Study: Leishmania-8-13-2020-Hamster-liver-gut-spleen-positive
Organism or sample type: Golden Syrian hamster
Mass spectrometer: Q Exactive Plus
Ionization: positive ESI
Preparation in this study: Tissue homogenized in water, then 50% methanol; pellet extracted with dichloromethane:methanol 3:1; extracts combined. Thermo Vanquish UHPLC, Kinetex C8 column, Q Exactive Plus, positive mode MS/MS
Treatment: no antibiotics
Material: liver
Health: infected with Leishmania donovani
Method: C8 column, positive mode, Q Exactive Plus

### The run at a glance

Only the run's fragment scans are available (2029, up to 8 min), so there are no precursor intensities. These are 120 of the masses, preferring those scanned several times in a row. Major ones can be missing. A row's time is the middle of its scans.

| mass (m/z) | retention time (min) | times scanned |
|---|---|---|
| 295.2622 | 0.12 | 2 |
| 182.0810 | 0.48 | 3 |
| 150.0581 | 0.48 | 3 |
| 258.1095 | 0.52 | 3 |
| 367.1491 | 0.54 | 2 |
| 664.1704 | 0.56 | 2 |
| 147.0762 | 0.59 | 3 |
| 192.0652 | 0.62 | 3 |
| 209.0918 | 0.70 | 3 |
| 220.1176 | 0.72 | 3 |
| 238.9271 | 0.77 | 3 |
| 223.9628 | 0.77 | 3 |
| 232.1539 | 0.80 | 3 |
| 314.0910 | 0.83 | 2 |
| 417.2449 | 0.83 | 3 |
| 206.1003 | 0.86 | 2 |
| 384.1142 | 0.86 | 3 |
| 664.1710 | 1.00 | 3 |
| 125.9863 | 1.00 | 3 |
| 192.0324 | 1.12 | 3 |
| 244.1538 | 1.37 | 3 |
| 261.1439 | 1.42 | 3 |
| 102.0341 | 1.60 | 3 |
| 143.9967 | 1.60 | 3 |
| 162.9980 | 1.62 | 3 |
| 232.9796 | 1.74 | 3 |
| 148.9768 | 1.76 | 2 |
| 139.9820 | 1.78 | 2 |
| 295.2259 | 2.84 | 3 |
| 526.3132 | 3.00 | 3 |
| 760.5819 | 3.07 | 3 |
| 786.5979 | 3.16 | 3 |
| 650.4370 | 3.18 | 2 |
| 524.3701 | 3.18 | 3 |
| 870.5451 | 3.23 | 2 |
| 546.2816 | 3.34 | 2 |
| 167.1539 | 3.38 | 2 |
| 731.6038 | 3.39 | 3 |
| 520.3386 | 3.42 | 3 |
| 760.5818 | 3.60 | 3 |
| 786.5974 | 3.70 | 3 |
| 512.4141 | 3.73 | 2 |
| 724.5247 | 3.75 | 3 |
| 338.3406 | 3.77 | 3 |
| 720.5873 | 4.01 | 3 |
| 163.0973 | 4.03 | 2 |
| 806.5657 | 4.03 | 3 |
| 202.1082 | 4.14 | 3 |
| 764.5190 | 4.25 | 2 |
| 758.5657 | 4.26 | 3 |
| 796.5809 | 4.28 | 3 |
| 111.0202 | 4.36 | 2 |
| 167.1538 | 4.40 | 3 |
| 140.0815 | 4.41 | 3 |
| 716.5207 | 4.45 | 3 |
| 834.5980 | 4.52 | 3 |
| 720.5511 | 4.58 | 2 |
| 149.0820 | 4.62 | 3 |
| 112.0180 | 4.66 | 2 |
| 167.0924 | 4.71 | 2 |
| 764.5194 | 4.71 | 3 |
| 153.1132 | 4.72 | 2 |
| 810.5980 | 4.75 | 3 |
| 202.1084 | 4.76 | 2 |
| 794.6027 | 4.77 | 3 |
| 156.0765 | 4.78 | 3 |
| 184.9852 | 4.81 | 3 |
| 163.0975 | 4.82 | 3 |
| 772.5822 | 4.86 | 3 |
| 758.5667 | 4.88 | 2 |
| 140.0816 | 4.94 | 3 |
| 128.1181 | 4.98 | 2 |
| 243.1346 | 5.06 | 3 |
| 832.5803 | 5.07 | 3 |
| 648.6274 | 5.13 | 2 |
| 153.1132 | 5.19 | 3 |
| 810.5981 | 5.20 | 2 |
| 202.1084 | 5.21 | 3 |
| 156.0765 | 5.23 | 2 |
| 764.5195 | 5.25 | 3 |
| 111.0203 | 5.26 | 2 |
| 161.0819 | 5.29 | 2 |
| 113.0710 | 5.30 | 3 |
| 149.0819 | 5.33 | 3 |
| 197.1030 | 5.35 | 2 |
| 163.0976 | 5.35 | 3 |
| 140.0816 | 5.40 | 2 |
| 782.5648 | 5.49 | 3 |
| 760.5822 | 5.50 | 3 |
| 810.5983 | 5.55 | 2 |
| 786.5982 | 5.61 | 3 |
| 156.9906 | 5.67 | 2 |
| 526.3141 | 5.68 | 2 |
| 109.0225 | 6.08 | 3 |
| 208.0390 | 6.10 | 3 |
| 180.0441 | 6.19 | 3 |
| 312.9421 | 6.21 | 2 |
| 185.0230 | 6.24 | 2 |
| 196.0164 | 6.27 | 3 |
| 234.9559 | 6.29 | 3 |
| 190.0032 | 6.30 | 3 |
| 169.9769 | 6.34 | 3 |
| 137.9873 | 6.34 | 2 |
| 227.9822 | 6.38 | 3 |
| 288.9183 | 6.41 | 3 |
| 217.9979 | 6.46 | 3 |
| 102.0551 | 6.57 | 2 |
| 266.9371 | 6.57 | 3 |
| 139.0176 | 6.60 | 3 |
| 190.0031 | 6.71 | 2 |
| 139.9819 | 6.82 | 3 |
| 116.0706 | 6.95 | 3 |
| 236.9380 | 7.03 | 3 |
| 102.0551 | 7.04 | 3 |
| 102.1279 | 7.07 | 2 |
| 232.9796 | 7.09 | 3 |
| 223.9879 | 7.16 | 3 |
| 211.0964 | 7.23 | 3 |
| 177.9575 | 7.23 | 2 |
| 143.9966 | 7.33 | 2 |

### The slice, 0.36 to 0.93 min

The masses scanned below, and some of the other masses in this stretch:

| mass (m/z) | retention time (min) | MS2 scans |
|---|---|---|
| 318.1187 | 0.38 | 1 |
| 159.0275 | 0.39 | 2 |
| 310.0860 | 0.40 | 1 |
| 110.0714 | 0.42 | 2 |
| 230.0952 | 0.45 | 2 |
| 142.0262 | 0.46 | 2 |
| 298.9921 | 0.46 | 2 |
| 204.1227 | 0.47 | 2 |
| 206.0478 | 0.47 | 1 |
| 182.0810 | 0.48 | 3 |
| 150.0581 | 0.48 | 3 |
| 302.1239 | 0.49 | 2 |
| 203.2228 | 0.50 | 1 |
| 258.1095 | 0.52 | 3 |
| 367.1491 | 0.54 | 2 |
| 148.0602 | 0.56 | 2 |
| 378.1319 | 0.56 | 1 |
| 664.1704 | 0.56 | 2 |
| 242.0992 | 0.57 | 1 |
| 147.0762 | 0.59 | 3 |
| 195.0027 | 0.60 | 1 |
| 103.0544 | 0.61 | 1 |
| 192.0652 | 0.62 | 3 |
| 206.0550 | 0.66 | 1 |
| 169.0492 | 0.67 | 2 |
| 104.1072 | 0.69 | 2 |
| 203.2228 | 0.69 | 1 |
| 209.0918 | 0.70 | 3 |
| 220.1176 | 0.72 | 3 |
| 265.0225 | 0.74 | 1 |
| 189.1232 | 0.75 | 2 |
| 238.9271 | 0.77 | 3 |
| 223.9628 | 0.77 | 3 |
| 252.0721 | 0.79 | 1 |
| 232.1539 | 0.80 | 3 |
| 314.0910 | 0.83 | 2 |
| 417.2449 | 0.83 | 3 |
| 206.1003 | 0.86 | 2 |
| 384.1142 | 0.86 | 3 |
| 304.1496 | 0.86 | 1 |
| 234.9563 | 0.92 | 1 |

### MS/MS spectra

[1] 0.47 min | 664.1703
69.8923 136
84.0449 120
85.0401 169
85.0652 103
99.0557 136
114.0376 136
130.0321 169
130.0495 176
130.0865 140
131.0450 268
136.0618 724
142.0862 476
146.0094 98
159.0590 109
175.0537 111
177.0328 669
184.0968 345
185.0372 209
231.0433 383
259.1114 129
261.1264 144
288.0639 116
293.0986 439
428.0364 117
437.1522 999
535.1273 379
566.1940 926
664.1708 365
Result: Small ions: 130.0495 C5H8NO3+, 99.0557 C4H7N2O+, 85.0652 C5H9O+, 85.0401 C3H5N2O+, 84.0449 C4H6NO+.

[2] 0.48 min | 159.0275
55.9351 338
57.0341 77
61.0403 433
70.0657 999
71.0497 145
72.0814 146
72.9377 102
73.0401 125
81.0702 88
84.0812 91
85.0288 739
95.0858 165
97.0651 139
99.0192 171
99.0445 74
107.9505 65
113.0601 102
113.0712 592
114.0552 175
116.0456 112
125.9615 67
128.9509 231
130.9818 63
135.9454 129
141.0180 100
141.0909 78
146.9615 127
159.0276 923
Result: Likely inorganic or metal-containing ion. This scan alone may not settle the call.

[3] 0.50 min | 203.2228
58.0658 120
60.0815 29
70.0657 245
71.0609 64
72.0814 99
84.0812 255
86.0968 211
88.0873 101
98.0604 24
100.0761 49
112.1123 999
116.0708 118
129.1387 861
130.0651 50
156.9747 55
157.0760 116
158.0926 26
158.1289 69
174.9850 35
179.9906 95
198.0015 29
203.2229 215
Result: Tentatively Spermine, NCCCNCCCCNCCCN (C10H26N4, [M+H]+). Likely class: Organonitrogen compounds.
Structure candidates for C10H26N4 [M+H]+, most likely first:
- Spermine, NCCCNCCCCNCCCN (0.54)
- none of these (0.46)
Assigned peaks:
- 203.2229 = precursor
- 129.1387 = C7H17N2+ (loss of C3H10N2)
- 88.0873 = C3H10N3+ (loss of C7H17N)
- 86.0968 = C5H12N+ (loss of C5H15N3)
- 84.0812 = C5H10N+
- 72.0814 = C4H10N+ (loss of C6H17N3)
- 71.0609 = C3H7N2+
- 70.0657 = C4H8N+
- 58.0658 = C3H8N+ (loss of C7H19N3)

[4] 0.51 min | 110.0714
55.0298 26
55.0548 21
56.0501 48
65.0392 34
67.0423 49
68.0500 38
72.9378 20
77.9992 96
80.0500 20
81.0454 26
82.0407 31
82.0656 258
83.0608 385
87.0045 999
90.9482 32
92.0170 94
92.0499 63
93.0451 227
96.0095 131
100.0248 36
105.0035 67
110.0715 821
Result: The ion is C5H8N3+. This scan alone may not settle the call.

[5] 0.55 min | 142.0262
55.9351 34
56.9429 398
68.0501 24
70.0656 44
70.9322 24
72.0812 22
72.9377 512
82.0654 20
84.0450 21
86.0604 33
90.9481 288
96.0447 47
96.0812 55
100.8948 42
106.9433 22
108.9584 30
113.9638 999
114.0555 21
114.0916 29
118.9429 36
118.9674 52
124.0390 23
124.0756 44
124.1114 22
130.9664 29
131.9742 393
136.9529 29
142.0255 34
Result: Likely inorganic or metal-containing ion.

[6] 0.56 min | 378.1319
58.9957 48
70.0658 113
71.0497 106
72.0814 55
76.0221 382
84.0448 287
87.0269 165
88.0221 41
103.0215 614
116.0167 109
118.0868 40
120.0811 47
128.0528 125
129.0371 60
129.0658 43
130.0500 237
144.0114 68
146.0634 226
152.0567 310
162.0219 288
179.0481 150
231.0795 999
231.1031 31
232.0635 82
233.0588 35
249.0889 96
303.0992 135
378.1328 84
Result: Ranked ion formulas (unconfirmed): C14H24N3O7S+ 0.23. Small ions: 130.0500 C5H8NO3+, 84.0448 C4H6NO+, 72.0814 C4H10N+, 71.0497 C4H7O+, 70.0658 C4H8N+. Commonly read as 84.0448 (glutamate or glutamine fragment), though other structures fit.

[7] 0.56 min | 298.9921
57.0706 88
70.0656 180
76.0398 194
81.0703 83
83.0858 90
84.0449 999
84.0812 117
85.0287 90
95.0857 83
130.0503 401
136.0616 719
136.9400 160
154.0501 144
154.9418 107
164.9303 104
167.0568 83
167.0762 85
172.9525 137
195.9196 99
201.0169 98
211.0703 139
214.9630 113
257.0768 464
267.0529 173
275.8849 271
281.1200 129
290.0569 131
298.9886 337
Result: Losses from the precursor: C6H10O5 to 136.9400. Small ions: 95.0857 C7H11+, 85.0287 C4H5O2+, 84.0812 C5H10N+, 84.0449 C4H6NO+, 83.0858 C6H11+, 81.0703 C6H9+, 76.0398 C2H6NO2+, 70.0656 C4H8N+, 57.0706 C4H9+. Commonly read as 84.0449 (glutamate or glutamine fragment), 70.0656 (proline immonium), though other structures fit.

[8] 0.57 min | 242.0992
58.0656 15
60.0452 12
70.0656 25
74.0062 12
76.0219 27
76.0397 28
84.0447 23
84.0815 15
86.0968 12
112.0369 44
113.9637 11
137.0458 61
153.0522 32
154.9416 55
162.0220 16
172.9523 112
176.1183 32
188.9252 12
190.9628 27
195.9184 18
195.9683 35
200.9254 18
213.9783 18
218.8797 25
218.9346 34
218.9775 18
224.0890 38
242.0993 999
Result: The ion is C9H17NNaO5+. This scan alone may not settle the call.

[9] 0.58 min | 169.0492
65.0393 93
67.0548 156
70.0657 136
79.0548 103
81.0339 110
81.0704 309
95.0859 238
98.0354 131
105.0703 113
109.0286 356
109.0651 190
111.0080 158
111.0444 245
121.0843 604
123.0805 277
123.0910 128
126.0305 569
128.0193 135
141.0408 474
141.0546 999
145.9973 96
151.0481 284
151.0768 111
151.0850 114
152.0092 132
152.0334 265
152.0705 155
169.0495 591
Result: Losses from the precursor: CO to 141.0546, C2H4O2 to 109.0286. Small ions: 111.0444 C6H7O2+, 111.0080 C5H3O3+, 109.0651 C7H9O+, 81.0704 C6H9+, 81.0339 C5H5O+, 79.0548 C6H7+, 67.0548 C5H7+, 65.0393 C5H5+.

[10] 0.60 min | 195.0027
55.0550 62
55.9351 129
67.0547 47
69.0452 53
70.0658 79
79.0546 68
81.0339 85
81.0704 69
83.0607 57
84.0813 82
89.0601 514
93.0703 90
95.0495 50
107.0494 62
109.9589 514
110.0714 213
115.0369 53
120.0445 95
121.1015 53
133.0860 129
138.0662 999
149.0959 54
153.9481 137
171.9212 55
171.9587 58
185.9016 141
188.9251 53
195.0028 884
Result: The ion is C3H9NaO6P+. This ion alone may not settle the call.

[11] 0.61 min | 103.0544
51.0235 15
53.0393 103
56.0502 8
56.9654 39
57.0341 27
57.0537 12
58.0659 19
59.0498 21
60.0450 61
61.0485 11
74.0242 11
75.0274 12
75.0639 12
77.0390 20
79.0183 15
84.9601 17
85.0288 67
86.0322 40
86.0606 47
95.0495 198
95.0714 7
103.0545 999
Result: The ion is C8H7+.

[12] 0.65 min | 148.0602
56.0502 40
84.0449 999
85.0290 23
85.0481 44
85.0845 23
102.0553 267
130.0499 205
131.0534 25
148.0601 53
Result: C5H9NO4, seen as [M+H]+. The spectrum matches glutamic acid, NC(CCC(=O)O)C(=O)O (MSI level 2). (Organic acids and derivatives > Carboxylic acids and derivatives).
Assigned peaks:
- 148.0601 = precursor
- 130.0499 = C5H8NO3+ (loss of H2O)
- 102.0553 = C4H8NO2+ (loss of CH2O2)
- 85.0290 = C4H5O2+ (loss of CH5NO2)
- 84.0449 = C4H6NO+ (loss of CH2O2 + H2O)
- 56.0502 = C3H6N+ (loss of C2H4O4)

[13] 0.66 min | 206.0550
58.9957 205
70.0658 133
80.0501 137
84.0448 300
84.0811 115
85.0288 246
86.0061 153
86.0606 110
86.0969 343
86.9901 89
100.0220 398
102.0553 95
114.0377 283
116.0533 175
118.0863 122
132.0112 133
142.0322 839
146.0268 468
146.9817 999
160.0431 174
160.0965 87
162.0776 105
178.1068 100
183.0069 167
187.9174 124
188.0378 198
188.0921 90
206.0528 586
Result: Losses from the precursor: C3H9N to 146.9817. Small ions: 102.0553 C4H8NO2+, 86.0606 C4H8NO+, 85.0288 C4H5O2+, 84.0448 C4H6NO+, 80.0501 C5H6N+, 70.0658 C4H8N+. Commonly read as 84.0448 (glutamate or glutamine fragment), though other structures fit.

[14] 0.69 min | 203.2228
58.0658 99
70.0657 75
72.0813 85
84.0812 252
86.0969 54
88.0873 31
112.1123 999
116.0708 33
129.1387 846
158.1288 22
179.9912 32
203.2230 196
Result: [M+H]+ of Spermine (C10H26N4); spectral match. NCCCNCCCCNCCCN Isomers are not excluded. Belongs to Organonitrogen compounds.
Assigned peaks:
- 203.2230 = precursor
- 129.1387 = C7H17N2+ (piece *CCCCNCCCN)
- 84.0812 = C5H10N+
- 72.0813 = C4H10N+ (loss of C6H17N3)
- 70.0657 = C4H8N+
- 58.0658 = C3H8N+ (loss of C7H19N3)

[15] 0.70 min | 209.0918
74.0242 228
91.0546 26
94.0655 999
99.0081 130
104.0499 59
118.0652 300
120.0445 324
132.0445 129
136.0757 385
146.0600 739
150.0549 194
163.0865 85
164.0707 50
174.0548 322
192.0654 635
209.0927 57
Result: Kynurenine, C10H12N2O3, [M+H]+, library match (level 2). SMILES C(=O)(CC(N)C(=O)O)c1ccccc1N.
Assigned peaks:
- 209.0927 = precursor
- 192.0654 = C10H10NO3+ (loss of NH3)
- 174.0548 = C10H8NO2+ (loss of H2O + NH3)
- 164.0707 = C9H10NO2+ (loss of CH3NO)
- 163.0865 = C9H11N2O+ (loss of CH2O2)
- 150.0549 = C8H8NO2+ (loss of C2H5NO)
- 146.0600 = C9H8NO+ (loss of CH5NO2)
- 136.0757 = C8H10NO+ (piece *CC(=O)c1ccccc1N)
- 132.0445 = C8H6NO+ (loss of C2H7NO2)
- 120.0445 = C7H6NO+ (piece *C(=O)c1ccccc1N)
- 118.0652 = C8H8N+ (loss of C2H5NO3)
- 104.0499 = C7H6N+ (loss of C3H7NO3)
- 99.0081 = C4H3O3+ (loss of C6H10N2)
- 94.0655 = C6H8N+ (piece *c1ccccc1N)
- 74.0242 = C2H4NO2+ (loss of C8H9NO)

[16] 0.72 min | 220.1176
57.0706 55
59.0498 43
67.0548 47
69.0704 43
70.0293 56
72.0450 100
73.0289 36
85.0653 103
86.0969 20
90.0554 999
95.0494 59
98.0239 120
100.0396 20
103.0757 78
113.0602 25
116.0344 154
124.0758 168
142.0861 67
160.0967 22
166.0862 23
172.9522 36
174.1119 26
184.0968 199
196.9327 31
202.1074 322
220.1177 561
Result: [M+H]+, C9H17NO5, CC(C)(CO)C(O)C(=O)NCCC(=O)O, pantothenic acid [level 2] A positional isomer or stereoisomer could give the same spectrum. Compound class: Organic oxygen compounds / Organooxygen compounds.
Assigned peaks:
- 220.1177 = precursor
- 202.1074 = C9H16NO4+ (loss of H2O)
- 184.0968 = C9H14NO3+ (loss of 2 H2O)
- 166.0862 = C9H12NO2+ (loss of 3 H2O)
- 160.0967 = C7H14NO3+ (piece *CNC(=O)C(O)C(C)(C)CO)
- 142.0861 = C7H12NO2+ (loss of C2H6O3)
- 124.0758 = C7H10NO+
- 116.0344 = C4H6NO3+ (piece *C(=O)NCCC(=O)O)
- 113.0602 = C6H9O2+ (loss of C3H9NO3)
- 103.0757 = C5H11O2+ (piece *C(O)C(C)(C)CO)
- 100.0396 = C4H6NO2+ (loss of C5H12O3)
- 98.0239 = C4H4NO2+
- 95.0494 = C6H7O+
- 90.0554 = C3H8NO2+ (loss of C6H10O3)
- 86.0969 = C5H12N+ (loss of C4H6O5)
- 85.0653 = C5H9O+ (loss of C4H9NO4)
- 73.0289 = C3H5O2+ (loss of C6H13NO3)
- 72.0450 = C3H6NO+ (loss of C6H12O4)
- 70.0293 = C3H4NO+ (loss of C6H14O4)
- 69.0704 = C5H9+ (loss of C4H9NO5)
- 67.0548 = C5H7+ (loss of C4H11NO5)
- 59.0498 = C3H7O+ (loss of C6H11NO4)
- 57.0706 = C4H9+ (loss of C5H9NO5)

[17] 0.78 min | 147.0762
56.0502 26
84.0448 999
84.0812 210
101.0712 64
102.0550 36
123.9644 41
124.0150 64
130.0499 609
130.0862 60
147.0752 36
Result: Putatively Glutamine (C5H10N2O3, [M+H]+): N=C(O)CCC(N)C(=O)O.
Assigned peaks:
- 147.0752 = precursor
- 130.0499 = C5H8NO3+ (loss of NH3)
- 102.0550 = C4H8NO2+ (loss of CH3NO)
- 101.0712 = C4H9N2O+ (loss of CH2O2)
- 84.0448 = C4H6NO+ (loss of CH5NO2)
- 56.0502 = C3H6N+ (loss of C2H5NO3)

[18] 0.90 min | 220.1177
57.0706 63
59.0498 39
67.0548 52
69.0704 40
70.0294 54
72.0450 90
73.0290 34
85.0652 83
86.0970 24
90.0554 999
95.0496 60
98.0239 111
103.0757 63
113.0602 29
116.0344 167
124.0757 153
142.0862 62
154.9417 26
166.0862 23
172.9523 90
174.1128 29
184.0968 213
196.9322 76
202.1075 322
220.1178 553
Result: Putatively pantothenic acid (C9H17NO5, [M+H]+): CC(C)(CO)C(O)C(=O)NCCC(=O)O.
Assigned peaks:
- 220.1178 = precursor
- 202.1075 = C9H16NO4+ (loss of H2O)
- 184.0968 = C9H14NO3+ (loss of 2 H2O)
- 174.1128 = C8H16NO3+ (loss of CH2O2)
- 166.0862 = C9H12NO2+ (loss of 3 H2O)
- 142.0862 = C7H12NO2+ (loss of C2H6O3)
- 124.0757 = C7H10NO+
- 116.0344 = C4H6NO3+ (piece *C(=O)NCCC(=O)O)
- 113.0602 = C6H9O2+ (loss of C3H9NO3)
- 103.0757 = C5H11O2+ (piece *C(O)C(C)(C)CO)
- 98.0239 = C4H4NO2+
- 95.0496 = C6H7O+
- 90.0554 = C3H8NO2+ (loss of C6H10O3)
- 86.0970 = C5H12N+ (loss of C4H6O5)
- 85.0652 = C5H9O+ (loss of C4H9NO4)
- 73.0290 = C3H5O2+ (loss of C6H13NO3)
- 72.0450 = C3H6NO+ (loss of C6H12O4)
- 70.0294 = C3H4NO+ (loss of C6H14O4)
- 69.0704 = C5H9+ (loss of C4H9NO5)
- 67.0548 = C5H7+ (loss of C4H11NO5)
- 59.0498 = C3H7O+ (loss of C6H11NO4)
- 57.0706 = C4H9+ (loss of C5H9NO5)

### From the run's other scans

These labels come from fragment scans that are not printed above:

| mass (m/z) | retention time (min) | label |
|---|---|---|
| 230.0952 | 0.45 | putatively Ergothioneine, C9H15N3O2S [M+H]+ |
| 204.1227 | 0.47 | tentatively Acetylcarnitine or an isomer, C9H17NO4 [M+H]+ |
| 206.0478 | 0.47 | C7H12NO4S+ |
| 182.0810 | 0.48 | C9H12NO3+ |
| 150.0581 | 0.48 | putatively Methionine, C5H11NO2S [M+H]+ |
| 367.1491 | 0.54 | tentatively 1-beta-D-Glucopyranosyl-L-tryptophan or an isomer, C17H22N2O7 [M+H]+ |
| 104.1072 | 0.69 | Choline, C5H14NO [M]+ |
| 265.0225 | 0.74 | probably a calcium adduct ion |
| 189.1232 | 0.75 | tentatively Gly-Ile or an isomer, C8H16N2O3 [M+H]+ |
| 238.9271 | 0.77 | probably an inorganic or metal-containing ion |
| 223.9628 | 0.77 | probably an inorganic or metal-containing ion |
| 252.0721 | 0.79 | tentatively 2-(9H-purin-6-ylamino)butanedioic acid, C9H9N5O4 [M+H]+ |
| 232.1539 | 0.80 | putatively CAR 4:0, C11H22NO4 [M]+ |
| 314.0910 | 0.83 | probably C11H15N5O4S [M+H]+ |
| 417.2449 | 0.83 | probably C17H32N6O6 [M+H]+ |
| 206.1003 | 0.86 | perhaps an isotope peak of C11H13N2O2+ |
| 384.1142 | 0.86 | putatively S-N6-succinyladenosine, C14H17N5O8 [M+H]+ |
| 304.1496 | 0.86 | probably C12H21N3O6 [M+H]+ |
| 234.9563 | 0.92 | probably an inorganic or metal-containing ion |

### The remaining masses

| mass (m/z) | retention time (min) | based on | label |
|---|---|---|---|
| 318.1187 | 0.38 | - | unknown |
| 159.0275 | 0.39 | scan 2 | probably an inorganic or metal-containing ion |
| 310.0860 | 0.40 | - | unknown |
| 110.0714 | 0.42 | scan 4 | probably C5H8N3+ |
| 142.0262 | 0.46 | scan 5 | probably an inorganic or metal-containing ion |
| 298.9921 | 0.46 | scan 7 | unknown |
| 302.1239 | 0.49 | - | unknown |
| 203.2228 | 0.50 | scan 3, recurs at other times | tentatively Spermine, C10H26N4 [M+H]+ (perhaps background, or a peak's tail) |
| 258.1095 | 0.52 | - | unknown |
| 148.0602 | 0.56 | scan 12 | putatively glutamic acid, C5H9NO4 [M+H]+ |
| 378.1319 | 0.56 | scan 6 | unknown |
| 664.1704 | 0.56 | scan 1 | unknown |
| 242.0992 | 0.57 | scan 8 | probably C9H17NNaO5+ |
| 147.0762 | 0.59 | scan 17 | putatively Glutamine, C5H10N2O3 [M+H]+ |
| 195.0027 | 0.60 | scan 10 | probably C3H9NaO6P+ |
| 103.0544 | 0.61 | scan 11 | probably C8H7+ |
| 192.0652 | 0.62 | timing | probably [M+H-NH3]+ of the molecule that gives 209.0918 (putatively Kynurenine) |
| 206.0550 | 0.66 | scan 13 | unknown |
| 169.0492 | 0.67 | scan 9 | unknown |
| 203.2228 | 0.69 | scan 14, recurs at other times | putatively Spermine, C10H26N4 [M+H]+ (perhaps background, or a peak's tail) |
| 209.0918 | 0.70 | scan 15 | putatively Kynurenine, C10H12N2O3 [M+H]+ |
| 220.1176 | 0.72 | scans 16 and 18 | putatively pantothenic acid, C9H17NO5 [M+H]+ |

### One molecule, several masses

- At 0.70 min, 2 masses probably come from one molecule, putatively Kynurenine (C10H12N2O3): 209.0918 [M+H]+ and 192.0652 [M+H-NH3]+.